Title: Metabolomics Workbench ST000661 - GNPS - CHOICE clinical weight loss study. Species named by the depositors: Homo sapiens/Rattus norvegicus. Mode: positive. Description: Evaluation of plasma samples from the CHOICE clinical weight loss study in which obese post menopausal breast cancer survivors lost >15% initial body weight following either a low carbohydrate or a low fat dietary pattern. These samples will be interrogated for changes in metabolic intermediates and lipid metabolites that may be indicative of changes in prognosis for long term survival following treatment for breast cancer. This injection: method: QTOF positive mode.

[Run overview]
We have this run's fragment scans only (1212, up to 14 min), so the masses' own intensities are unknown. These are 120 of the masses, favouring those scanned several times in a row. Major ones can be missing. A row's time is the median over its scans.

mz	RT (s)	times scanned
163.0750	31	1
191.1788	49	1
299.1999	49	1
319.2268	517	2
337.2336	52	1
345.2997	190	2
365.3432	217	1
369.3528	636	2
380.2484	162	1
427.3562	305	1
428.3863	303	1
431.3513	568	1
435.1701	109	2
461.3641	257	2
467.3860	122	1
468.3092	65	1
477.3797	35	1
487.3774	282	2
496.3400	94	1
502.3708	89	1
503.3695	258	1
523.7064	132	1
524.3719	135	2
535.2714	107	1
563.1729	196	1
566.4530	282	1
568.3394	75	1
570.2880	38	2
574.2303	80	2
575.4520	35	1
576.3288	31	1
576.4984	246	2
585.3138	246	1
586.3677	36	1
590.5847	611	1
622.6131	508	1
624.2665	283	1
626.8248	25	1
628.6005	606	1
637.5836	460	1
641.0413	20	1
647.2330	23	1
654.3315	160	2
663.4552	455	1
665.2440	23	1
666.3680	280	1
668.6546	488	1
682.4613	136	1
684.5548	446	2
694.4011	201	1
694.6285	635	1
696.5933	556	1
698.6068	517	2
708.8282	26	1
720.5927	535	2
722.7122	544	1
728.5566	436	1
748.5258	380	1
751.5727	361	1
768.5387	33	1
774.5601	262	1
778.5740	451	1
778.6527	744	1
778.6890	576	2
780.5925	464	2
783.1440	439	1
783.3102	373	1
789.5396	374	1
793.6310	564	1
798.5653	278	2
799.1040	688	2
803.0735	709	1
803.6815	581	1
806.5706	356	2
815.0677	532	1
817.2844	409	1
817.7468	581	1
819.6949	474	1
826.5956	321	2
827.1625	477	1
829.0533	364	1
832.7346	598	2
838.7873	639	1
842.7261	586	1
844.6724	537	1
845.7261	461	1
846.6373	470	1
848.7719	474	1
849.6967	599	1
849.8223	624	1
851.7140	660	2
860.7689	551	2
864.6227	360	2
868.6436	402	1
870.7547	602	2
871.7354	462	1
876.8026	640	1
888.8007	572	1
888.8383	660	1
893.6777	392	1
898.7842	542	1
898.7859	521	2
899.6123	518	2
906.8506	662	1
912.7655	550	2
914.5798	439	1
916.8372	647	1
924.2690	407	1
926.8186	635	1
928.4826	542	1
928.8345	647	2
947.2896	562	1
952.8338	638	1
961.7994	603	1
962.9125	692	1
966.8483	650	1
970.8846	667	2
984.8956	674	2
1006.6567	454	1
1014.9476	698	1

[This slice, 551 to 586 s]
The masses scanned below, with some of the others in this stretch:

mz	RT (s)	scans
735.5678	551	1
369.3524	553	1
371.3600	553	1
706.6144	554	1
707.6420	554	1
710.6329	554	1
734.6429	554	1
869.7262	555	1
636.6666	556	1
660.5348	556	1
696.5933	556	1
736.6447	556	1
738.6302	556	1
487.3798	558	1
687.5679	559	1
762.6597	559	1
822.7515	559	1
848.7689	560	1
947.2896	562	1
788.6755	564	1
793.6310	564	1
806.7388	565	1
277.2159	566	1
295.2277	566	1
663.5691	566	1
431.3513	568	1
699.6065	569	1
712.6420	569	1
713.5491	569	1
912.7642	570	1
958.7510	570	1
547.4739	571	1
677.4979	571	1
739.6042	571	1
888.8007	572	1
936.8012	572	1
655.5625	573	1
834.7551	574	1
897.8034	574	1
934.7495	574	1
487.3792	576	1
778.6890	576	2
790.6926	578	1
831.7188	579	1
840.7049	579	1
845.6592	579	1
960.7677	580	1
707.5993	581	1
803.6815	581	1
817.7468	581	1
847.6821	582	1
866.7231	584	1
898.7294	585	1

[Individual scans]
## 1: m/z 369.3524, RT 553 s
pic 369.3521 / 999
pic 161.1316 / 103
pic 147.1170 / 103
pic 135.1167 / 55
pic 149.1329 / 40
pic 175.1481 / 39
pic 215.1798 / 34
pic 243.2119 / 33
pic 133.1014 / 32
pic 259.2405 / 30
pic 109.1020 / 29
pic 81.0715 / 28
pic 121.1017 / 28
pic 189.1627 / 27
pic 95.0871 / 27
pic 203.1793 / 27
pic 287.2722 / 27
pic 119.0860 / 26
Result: Composition C27H45+; not identified further. Confidence 1.00. Class: Steroids and steroid derivatives.
Peak assignments:
- m/z 369.3521 C27H45+ precursor
- m/z 287.2722 C21H35+ (C6H10 lost)
- m/z 259.2405 C19H31+
- m/z 243.2119 C18H27+
- m/z 215.1798 C16H23+
- m/z 203.1793 C15H23+
- m/z 189.1627 C14H21+
- m/z 175.1481 C13H19+
- m/z 161.1316 C12H17+
- m/z 149.1329 C11H17+
- m/z 147.1170 C11H15+
- m/z 135.1167 C10H15+
- m/z 133.1014 C10H13+
- m/z 121.1017 C9H13+
- m/z 119.0860 C9H11+
- m/z 109.1020 C8H13+

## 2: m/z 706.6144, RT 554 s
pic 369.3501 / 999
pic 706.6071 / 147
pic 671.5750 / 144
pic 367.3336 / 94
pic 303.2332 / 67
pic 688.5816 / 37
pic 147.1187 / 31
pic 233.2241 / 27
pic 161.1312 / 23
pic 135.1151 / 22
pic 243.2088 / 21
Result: [M+NH4]+ of CE 20:4;O, C47H76O3. Confidence 0.98.
Peak assignments:
- m/z 706.6071 C47H80NO3+ precursor
- m/z 671.5750 C47H75O2+ (H2O + NH3 lost)
- m/z 369.3501 C27H45+
- m/z 303.2332 C20H31O2+

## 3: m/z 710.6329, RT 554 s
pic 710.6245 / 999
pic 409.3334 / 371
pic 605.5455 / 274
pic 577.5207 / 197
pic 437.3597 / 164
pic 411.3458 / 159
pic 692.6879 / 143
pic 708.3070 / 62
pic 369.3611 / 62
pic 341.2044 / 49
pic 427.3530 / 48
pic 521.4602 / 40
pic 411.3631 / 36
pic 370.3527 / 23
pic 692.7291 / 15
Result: Lipid: TG 40:1 (C43H80O6, [M+NH4]+).
Peak assignments:
- m/z 710.6245 C43H84NO6+ precursor
- m/z 577.5207 C37H69O4+
- m/z 521.4602 C33H61O4+
- m/z 411.3458 C25H47O4+
- m/z 409.3334 C25H45O4+

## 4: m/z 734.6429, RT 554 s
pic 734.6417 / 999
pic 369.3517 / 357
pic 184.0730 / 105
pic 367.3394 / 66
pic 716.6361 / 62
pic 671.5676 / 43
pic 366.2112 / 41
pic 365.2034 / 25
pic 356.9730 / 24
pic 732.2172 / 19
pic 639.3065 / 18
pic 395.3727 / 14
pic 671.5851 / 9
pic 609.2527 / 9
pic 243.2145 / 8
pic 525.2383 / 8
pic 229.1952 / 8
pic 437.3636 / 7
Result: C49H84NO3+; most likely C49H80O3 as [M+NH4]+. No structure assigned. Confidence 0.88. Class: Steroids and steroid derivatives.
Chance of each structure for C49H80O3 [M+NH4]+:
- CCCCCc1oc(C=CCCCCCCCCC(=O)OC2CCC3(C)C(=CCC4C3CCC3(C)C(C(C)CCCC(C)C)CCC43)C2)c(C)c1C (0.41)
- something else (0.59)
Peak assignments:
- m/z 734.6417 C49H84NO3+ precursor
- m/z 716.6361 C49H82NO2+ (H2O lost)
- m/z 369.3517 C27H45+

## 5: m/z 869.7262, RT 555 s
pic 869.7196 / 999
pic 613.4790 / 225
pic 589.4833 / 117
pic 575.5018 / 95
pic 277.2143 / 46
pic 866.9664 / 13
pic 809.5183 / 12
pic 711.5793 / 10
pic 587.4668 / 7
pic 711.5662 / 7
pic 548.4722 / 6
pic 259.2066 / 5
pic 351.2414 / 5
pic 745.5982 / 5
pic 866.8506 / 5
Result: Ion formula probably C55H97O7+.
Peak assignments:
- m/z 869.7196 C55H97O7+ precursor
- m/z 613.4790 C39H65O5+
- m/z 589.4833 C37H65O5+
- m/z 575.5018 C37H67O4+

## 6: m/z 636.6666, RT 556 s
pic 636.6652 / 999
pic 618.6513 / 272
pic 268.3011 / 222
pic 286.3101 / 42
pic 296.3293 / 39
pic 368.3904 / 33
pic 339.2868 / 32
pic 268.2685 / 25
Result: Tentatively N-[(2S,3R)-3-hydroxyoctadecan-2-yl]tetracosanamide, CCCCCCCCCCCCCCCCCCCCCCCC(=O)NC(C)C(O)CCCCCCCCCCCCCCC or a related isomer (C42H85NO2, [M+H]+). Confidence 0.52.
Peak assignments:
- m/z 636.6652 C42H86NO2+ precursor
- m/z 618.6513 C42H84NO+ (H2O lost)
- m/z 368.3904 C24H50NO+
- m/z 286.3101 C18H40NO+
- m/z 268.3011 C18H38N+

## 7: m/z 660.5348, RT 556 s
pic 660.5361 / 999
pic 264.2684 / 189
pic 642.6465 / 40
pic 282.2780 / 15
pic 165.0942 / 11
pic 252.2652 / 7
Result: Tentatively CCCCCCCCCCCCCC=CC(O)C(COP(=O)(O)OCCC)NC(=O)CCCCCCCCCCCCCCC or a related isomer (C37H74NO6P, [M+H]+). Confidence 0.51.
Chance of each structure for C37H74NO6P [M+H]+:
- CCCCCCCCCCCCCC=CC(O)C(COP(=O)(O)OCCC)NC(=O)CCCCCCCCCCCCCCC (0.33)
- something else (0.67)
Peak assignments:
- m/z 660.5361 C37H75NO6P+ precursor
- m/z 282.2780 C18H36NO+
- m/z 264.2684 C18H34N+

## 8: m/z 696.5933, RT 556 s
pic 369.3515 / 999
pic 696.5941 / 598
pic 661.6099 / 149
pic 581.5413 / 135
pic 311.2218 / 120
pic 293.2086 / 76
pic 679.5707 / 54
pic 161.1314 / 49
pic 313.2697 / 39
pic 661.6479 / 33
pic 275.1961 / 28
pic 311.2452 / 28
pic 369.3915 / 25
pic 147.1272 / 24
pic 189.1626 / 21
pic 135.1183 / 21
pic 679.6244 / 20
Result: C45H78NO4+; most likely C45H74O4 as [M+NH4]+. No structure assigned. Confidence 0.86. Class: Steroids and steroid derivatives. A better scan would help confirm this.
Peak assignments:
- m/z 696.5941 C45H78NO4+ precursor
- m/z 679.5707 C45H75O4+ (NH3 lost)
- m/z 369.3515 C27H45+
- m/z 311.2218 C18H31O4+

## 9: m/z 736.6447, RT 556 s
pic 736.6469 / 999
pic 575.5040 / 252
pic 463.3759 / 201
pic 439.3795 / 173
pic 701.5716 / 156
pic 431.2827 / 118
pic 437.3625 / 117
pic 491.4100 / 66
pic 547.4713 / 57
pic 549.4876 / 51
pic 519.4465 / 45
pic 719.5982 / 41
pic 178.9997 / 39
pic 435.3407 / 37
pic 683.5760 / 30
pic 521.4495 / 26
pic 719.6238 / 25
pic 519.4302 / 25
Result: Lipid: TG 42:2 (C45H82O6, [M+NH4]+).
Peak assignments:
- m/z 736.6469 C45H86NO6+ precursor
- m/z 575.5040 C37H67O4+
- m/z 549.4876 C35H65O4+
- m/z 547.4713 C35H63O4+
- m/z 519.4302 C32H57NO4+•
- m/z 491.4100 C31H55O4+
- m/z 463.3759 C29H51O4+
- m/z 439.3795 C27H51O4+
- m/z 437.3625 C27H49O4+

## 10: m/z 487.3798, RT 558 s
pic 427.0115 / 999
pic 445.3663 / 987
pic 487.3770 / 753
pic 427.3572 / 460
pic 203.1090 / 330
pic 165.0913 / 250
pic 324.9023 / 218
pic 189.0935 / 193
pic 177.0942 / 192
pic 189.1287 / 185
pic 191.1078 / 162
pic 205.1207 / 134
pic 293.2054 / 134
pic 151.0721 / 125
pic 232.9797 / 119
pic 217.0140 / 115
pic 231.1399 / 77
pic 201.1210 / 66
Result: Ion formula probably C31H51O4+. A better scan would help confirm this.

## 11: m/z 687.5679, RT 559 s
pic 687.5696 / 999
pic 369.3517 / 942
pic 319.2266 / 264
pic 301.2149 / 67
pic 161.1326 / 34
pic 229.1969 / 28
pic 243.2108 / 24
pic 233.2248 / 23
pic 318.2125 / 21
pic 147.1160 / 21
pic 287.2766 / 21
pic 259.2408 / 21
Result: A weak lead: CE 18:2;O, C45H76O3, [M+Na]+. Another ion of the same compound would help confirm this. Confidence 0.68.

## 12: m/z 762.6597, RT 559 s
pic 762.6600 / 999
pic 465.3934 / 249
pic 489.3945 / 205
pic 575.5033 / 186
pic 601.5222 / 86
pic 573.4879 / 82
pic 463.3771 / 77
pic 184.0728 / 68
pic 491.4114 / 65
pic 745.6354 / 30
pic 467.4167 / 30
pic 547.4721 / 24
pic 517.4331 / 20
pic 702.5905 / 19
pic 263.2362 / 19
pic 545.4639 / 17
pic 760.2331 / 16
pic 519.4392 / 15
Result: Level 3: TG 44:3 | C47H84O6 | [M+NH4]+.
Peak assignments:
- m/z 762.6600 C47H88NO6+ precursor
- m/z 745.6354 C47H85O6+ (NH3 lost)
- m/z 601.5222 C39H69O4+
- m/z 575.5033 C37H67O4+
- m/z 573.4879 C37H65O4+
- m/z 547.4721 C35H63O4+
- m/z 519.4392 C33H59O4+
- m/z 491.4114 C31H55O4+
- m/z 489.3945 C31H53O4+
- m/z 465.3934 C29H53O4+
- m/z 463.3771 C29H51O4+
- m/z 263.2362 C18H31O+

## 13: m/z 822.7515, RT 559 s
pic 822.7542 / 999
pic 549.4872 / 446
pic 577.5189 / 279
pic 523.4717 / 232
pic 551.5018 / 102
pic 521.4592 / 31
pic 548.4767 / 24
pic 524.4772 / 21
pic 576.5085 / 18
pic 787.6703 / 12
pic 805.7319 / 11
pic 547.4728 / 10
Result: Level 3: TG 48:1 | C51H96O6 | [M+NH4]+.
Peak assignments:
- m/z 822.7542 C51H100NO6+ precursor
- m/z 577.5189 C37H69O4+
- m/z 551.5018 C35H67O4+
- m/z 549.4872 C35H65O4+
- m/z 523.4717 C33H63O4+
- m/z 521.4592 C33H61O4+

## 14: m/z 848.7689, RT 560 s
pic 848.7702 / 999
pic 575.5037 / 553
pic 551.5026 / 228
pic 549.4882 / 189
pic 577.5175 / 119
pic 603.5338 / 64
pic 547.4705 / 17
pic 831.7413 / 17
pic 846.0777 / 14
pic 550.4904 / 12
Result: Level 3: TG 50:2 | C53H98O6 | [M+NH4]+.
Peak assignments:
- m/z 848.7702 C53H102NO6+ precursor
- m/z 603.5338 C39H71O4+
- m/z 577.5175 C37H69O4+
- m/z 575.5037 C37H67O4+
- m/z 551.5026 C35H67O4+
- m/z 549.4882 C35H65O4+

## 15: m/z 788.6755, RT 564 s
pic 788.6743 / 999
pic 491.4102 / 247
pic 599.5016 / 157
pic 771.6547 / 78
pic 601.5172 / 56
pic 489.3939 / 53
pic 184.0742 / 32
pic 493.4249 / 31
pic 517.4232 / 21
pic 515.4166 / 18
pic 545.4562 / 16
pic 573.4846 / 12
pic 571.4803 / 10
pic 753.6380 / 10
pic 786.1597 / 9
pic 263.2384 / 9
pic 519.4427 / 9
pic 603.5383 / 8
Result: [M+NH4]+ of TG 46:4, C49H86O6 (rule-based lipid annotation). Only the total of carbons and double bonds is known.
Peak assignments:
- m/z 788.6743 C49H90NO6+ precursor
- m/z 771.6547 C49H87O6+ (NH3 lost)
- m/z 601.5172 C39H69O4+
- m/z 599.5016 C39H67O4+
- m/z 573.4846 C37H65O4+
- m/z 545.4562 C35H61O4+
- m/z 517.4232 C33H57O4+
- m/z 493.4249 C31H57O4+
- m/z 491.4102 C31H55O4+
- m/z 489.3939 C31H53O4+

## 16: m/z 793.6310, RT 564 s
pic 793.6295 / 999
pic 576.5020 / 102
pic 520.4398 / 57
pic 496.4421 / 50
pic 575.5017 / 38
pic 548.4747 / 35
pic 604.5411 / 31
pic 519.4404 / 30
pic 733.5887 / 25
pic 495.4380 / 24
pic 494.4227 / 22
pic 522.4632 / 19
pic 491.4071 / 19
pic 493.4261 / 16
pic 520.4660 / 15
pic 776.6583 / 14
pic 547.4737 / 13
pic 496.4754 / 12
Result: Appears at about the same time as scan 15, and together they fit one molecule, C49H86O6, as [M+NH4]+ there and [M+Na]+ here. That would make the ion C49H86NaO6+.

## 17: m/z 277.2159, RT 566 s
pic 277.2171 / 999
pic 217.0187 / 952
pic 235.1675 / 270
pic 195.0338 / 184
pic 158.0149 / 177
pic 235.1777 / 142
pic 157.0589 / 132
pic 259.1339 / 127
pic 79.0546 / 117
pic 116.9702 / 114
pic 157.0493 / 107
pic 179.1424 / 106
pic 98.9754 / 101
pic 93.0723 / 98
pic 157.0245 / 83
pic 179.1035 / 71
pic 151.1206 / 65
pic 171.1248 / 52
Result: Ion formula probably C18H29O2+. This spectrum alone may not be enough to confirm it. Much of the strong signal is not assigned to this ion.

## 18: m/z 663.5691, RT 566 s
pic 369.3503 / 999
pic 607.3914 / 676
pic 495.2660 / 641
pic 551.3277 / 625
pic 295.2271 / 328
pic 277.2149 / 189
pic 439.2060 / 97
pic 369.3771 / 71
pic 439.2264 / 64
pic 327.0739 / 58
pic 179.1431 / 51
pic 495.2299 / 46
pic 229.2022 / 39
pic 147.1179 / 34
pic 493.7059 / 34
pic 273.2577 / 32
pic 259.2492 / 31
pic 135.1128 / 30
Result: C45H75O3+; most likely C45H74O3 as [M+H]+. No structure assigned.

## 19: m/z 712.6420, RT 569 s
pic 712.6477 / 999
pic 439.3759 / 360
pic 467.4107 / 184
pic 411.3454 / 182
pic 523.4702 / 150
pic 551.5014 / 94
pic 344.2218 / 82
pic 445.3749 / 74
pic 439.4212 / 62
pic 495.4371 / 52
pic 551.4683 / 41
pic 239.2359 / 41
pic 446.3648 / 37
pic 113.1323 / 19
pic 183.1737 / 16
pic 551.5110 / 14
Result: Composition C43H86NO6+; not identified further. Confidence 1.00. Class: Glycerolipids.
Peak assignments:
- m/z 712.6477 C43H86NO6+ precursor
- m/z 551.5014 C35H67O4+
- m/z 523.4702 C33H63O4+
- m/z 467.4107 C29H55O4+
- m/z 439.3759 C27H51O4+
- m/z 411.3454 C25H47O4+
- m/z 239.2359 C16H31O+
- m/z 183.1737 C12H23O+
- m/z 113.1323 C8H17+

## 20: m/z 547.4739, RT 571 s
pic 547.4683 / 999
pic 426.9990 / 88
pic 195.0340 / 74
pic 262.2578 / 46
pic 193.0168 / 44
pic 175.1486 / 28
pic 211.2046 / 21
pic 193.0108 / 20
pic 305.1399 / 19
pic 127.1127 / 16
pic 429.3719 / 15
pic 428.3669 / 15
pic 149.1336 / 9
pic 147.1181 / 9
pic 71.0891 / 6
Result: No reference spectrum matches. Formula: undetermined. Small ions: 149.1336 C11H17+, 127.1127 C8H15O+.

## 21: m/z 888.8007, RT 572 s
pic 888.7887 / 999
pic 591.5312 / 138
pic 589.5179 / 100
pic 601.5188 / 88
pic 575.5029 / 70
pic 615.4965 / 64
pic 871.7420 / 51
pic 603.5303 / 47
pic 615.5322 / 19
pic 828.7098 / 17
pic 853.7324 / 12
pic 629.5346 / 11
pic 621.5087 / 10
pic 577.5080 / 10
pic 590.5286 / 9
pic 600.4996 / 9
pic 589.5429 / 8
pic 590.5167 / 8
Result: triacylglycerol; TG 53:3; C56H102O6; [M+NH4]+.
Peak assignments:
- m/z 621.5087 C38H69O6+
- m/z 615.5322 C40H71O4+
- m/z 601.5188 C39H69O4+
- m/z 591.5312 C38H71O4+
- m/z 590.5167 C37H68NO4+
- m/z 589.5179 C38H69O4+
- m/z 575.5029 C37H67O4+

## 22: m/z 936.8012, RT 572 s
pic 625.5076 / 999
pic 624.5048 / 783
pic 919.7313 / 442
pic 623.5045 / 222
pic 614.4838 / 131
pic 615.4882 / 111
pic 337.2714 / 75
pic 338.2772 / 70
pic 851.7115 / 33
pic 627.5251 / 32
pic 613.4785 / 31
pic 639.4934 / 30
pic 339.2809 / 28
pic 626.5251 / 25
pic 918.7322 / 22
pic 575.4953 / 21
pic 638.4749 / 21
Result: Ion formula probably C60H106NO6+. This spectrum alone may not be enough to confirm it.

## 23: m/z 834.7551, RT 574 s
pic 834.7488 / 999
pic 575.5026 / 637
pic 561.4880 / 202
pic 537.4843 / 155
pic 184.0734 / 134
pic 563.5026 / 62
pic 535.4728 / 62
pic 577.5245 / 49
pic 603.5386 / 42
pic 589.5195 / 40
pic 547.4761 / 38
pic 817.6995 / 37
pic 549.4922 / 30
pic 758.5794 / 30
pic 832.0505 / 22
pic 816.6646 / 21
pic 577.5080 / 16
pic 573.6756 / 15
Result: triacylglycerol; TG 49:2; C52H96O6; [M+NH4]+. Only the total of carbons and double bonds is known.
Peak assignments:
- m/z 834.7488 C52H100NO6+ precursor
- m/z 603.5386 C39H71O4+
- m/z 589.5195 C38H69O4+
- m/z 575.5026 C37H67O4+
- m/z 563.5026 C36H67O4+
- m/z 561.4880 C36H65O4+
- m/z 547.4761 C35H63O4+
- m/z 535.4728 C34H63O4+

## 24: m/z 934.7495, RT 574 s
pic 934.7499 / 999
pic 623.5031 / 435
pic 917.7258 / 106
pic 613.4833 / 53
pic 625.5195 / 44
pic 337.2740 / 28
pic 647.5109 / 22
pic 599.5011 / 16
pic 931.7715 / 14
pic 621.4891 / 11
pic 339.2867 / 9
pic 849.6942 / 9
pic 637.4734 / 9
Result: C59H100NO7+; most likely C59H96O7 as [M+NH4]+. No structure assigned. Confidence 0.88. Class: Glycerolipids.
Peak assignments:
- m/z 934.7499 C59H100NO7+ precursor
- m/z 917.7258 C59H97O7+ (NH3 lost)
- m/z 625.5195 C41H69O4+
- m/z 623.5031 C41H67O4+
- m/z 613.4833 C39H65O5+
- m/z 337.2740 C21H37O3+

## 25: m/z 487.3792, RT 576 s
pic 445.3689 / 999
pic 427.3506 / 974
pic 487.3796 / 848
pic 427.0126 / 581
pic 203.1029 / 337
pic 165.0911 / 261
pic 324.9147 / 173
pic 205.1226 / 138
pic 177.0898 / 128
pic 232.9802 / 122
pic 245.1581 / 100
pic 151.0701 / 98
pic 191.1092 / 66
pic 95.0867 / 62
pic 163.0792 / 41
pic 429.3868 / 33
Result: Composition C31H51O4+; not identified further. A better scan would help confirm this.

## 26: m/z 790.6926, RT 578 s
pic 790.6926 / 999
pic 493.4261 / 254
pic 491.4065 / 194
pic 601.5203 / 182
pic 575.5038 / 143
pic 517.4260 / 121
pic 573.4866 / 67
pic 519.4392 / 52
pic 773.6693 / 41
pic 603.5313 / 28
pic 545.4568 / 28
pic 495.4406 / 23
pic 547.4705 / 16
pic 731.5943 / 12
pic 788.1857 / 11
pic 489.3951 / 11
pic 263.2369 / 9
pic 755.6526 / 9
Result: triacylglycerol; TG 46:3; C49H88O6; [M+NH4]+.
Peak assignments:
- m/z 790.6926 C49H92NO6+ precursor
- m/z 773.6693 C49H89O6+ (NH3 lost)
- m/z 603.5313 C39H71O4+
- m/z 601.5203 C39H69O4+
- m/z 575.5038 C37H67O4+
- m/z 573.4866 C37H65O4+
- m/z 547.4705 C35H63O4+
- m/z 545.4568 C35H61O4+
- m/z 519.4392 C33H59O4+
- m/z 517.4260 C33H57O4+
- m/z 495.4406 C31H59O4+
- m/z 493.4261 C31H57O4+
- m/z 489.3951 C31H53O4+

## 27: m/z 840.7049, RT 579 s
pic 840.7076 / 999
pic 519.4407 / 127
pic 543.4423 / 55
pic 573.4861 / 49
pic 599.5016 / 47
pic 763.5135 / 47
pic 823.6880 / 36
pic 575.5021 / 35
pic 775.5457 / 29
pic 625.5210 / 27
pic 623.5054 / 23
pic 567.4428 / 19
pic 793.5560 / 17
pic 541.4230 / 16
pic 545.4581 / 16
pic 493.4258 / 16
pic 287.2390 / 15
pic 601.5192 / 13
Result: Level 3: TG 50:6 | C53H90O6 | [M+NH4]+.
Peak assignments:
- m/z 840.7076 C53H94NO6+ precursor
- m/z 625.5210 C41H69O4+
- m/z 623.5054 C41H67O4+
- m/z 601.5192 C39H69O4+
- m/z 599.5016 C39H67O4+
- m/z 575.5021 C37H67O4+
- m/z 573.4861 C37H65O4+
- m/z 567.4428 C37H59O4+
- m/z 545.4581 C35H61O4+
- m/z 543.4423 C35H59O4+
- m/z 541.4230 C35H57O4+
- m/z 519.4407 C33H59O4+
- m/z 493.4258 C31H57O4+
- m/z 287.2390 C20H31O+

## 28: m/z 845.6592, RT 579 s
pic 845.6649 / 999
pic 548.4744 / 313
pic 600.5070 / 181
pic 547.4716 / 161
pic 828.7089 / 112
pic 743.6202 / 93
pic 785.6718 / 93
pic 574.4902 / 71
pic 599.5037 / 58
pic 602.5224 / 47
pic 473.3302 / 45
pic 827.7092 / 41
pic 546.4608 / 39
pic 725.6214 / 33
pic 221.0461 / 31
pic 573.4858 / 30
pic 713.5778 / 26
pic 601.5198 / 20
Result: Appears at about the same time as scan 27, and together they fit one molecule, C53H90O6, as [M+NH4]+ there and [M+Na]+ here. So this ion is probably C53H90NaO6+.

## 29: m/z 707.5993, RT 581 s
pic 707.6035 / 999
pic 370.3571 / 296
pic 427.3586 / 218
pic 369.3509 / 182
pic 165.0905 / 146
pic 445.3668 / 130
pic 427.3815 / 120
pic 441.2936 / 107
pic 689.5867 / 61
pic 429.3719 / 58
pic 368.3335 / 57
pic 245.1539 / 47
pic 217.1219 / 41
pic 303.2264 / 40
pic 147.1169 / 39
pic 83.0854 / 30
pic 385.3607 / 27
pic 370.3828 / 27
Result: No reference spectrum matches. Formula: undetermined. Mass differences fit H2O to 689.5867. Small ions: 147.1169 C11H15+, 83.0854 C6H11+.

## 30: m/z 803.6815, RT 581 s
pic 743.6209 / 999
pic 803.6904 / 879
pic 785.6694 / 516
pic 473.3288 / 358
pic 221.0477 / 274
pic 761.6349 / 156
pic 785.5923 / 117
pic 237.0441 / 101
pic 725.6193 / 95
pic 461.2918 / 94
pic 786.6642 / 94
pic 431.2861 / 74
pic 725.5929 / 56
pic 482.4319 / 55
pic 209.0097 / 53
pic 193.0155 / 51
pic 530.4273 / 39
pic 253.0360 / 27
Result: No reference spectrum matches. Formula: undetermined. Mass differences fit H2O to 785.6694, C3H6 to 761.6349.

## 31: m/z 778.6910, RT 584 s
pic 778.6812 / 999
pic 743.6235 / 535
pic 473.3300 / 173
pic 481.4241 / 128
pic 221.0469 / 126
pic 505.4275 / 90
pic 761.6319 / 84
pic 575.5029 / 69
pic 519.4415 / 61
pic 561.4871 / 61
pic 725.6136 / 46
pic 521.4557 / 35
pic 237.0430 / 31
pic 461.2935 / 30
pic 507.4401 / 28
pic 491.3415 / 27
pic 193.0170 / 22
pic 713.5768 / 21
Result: The ion is best explained as C48H92NO6+.
Peak assignments:
- m/z 575.5029 C37H67O4+
- m/z 561.4871 C36H65O4+
- m/z 521.4557 C33H61O4+
- m/z 519.4415 C33H59O4+
- m/z 507.4401 C32H59O4+
- m/z 505.4275 C32H57O4+
- m/z 481.4241 C30H57O4+

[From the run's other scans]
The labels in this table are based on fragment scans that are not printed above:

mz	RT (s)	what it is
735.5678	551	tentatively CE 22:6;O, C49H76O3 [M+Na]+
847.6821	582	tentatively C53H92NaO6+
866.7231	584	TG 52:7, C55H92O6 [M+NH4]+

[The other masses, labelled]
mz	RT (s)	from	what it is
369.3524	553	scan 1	C27H45+
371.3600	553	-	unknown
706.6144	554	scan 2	CE 20:4;O, C47H76O3 [M+NH4]+
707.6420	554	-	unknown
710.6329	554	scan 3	TG 40:1, C43H80O6 [M+NH4]+
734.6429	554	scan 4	probably C49H80O3 [M+NH4]+
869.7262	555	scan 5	tentatively C55H97O7+
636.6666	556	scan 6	tentatively N-[(2S,3R)-3-hydroxyoctadecan-2-yl]tetracosanamide or an isomer, C42H85NO2 [M+H]+
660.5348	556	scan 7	tentatively CCCCCCCCCCCCCC=CC(O)C(COP(=O)(O)OCCC)NC(=O)CCCCCCCCCCCCCCC or an isomer, C37H74NO6P [M+H]+
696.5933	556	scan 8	probably C45H74O4 [M+NH4]+
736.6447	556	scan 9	TG 42:2, C45H82O6 [M+NH4]+
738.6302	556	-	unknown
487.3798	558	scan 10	tentatively C31H51O4+
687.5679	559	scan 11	tentatively CE 18:2;O, C45H76O3 [M+Na]+
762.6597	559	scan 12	TG 44:3, C47H84O6 [M+NH4]+
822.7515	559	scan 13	TG 48:1, C51H96O6 [M+NH4]+
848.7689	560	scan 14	TG 50:2, C53H98O6 [M+NH4]+
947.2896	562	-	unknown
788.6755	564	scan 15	TG 46:4, C49H86O6 [M+NH4]+
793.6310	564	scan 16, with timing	probably [M+Na]+ of the molecule that gives 788.6755 (TG 46:4)
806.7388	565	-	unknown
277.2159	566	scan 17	tentatively C18H29O2+ (the spectrum may be mixed)
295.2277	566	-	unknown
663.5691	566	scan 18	probably C45H74O3 [M+H]+
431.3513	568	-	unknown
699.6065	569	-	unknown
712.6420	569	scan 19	C43H86NO6+
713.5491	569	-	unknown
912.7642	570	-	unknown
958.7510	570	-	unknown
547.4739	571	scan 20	unknown
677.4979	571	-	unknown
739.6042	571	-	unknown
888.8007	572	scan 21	TG 53:3, C56H102O6 [M+NH4]+
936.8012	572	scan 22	tentatively C60H106NO6+
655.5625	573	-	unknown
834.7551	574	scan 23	TG 49:2, C52H96O6 [M+NH4]+
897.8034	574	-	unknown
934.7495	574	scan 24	probably C59H96O7 [M+NH4]+
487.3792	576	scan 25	probably C31H51O4+
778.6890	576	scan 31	C48H92NO6+
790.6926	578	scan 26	TG 46:3, C49H88O6 [M+NH4]+
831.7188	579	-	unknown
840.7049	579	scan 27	TG 50:6, C53H90O6 [M+NH4]+
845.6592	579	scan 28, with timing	probably [M+Na]+ of the molecule that gives 840.7049 (TG 50:6)
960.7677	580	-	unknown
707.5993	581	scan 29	unknown
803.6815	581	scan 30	unknown
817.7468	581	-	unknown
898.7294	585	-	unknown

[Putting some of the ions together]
- At 564 s, 2 masses probably come from one molecule, TG 46:4 (C49H86O6): 788.6755 [M+NH4]+ and 793.6310 [M+Na]+.
- At 579 s, 2 masses probably come from one molecule, TG 50:6 (C53H90O6): 840.7049 [M+NH4]+ and 845.6592 [M+Na]+.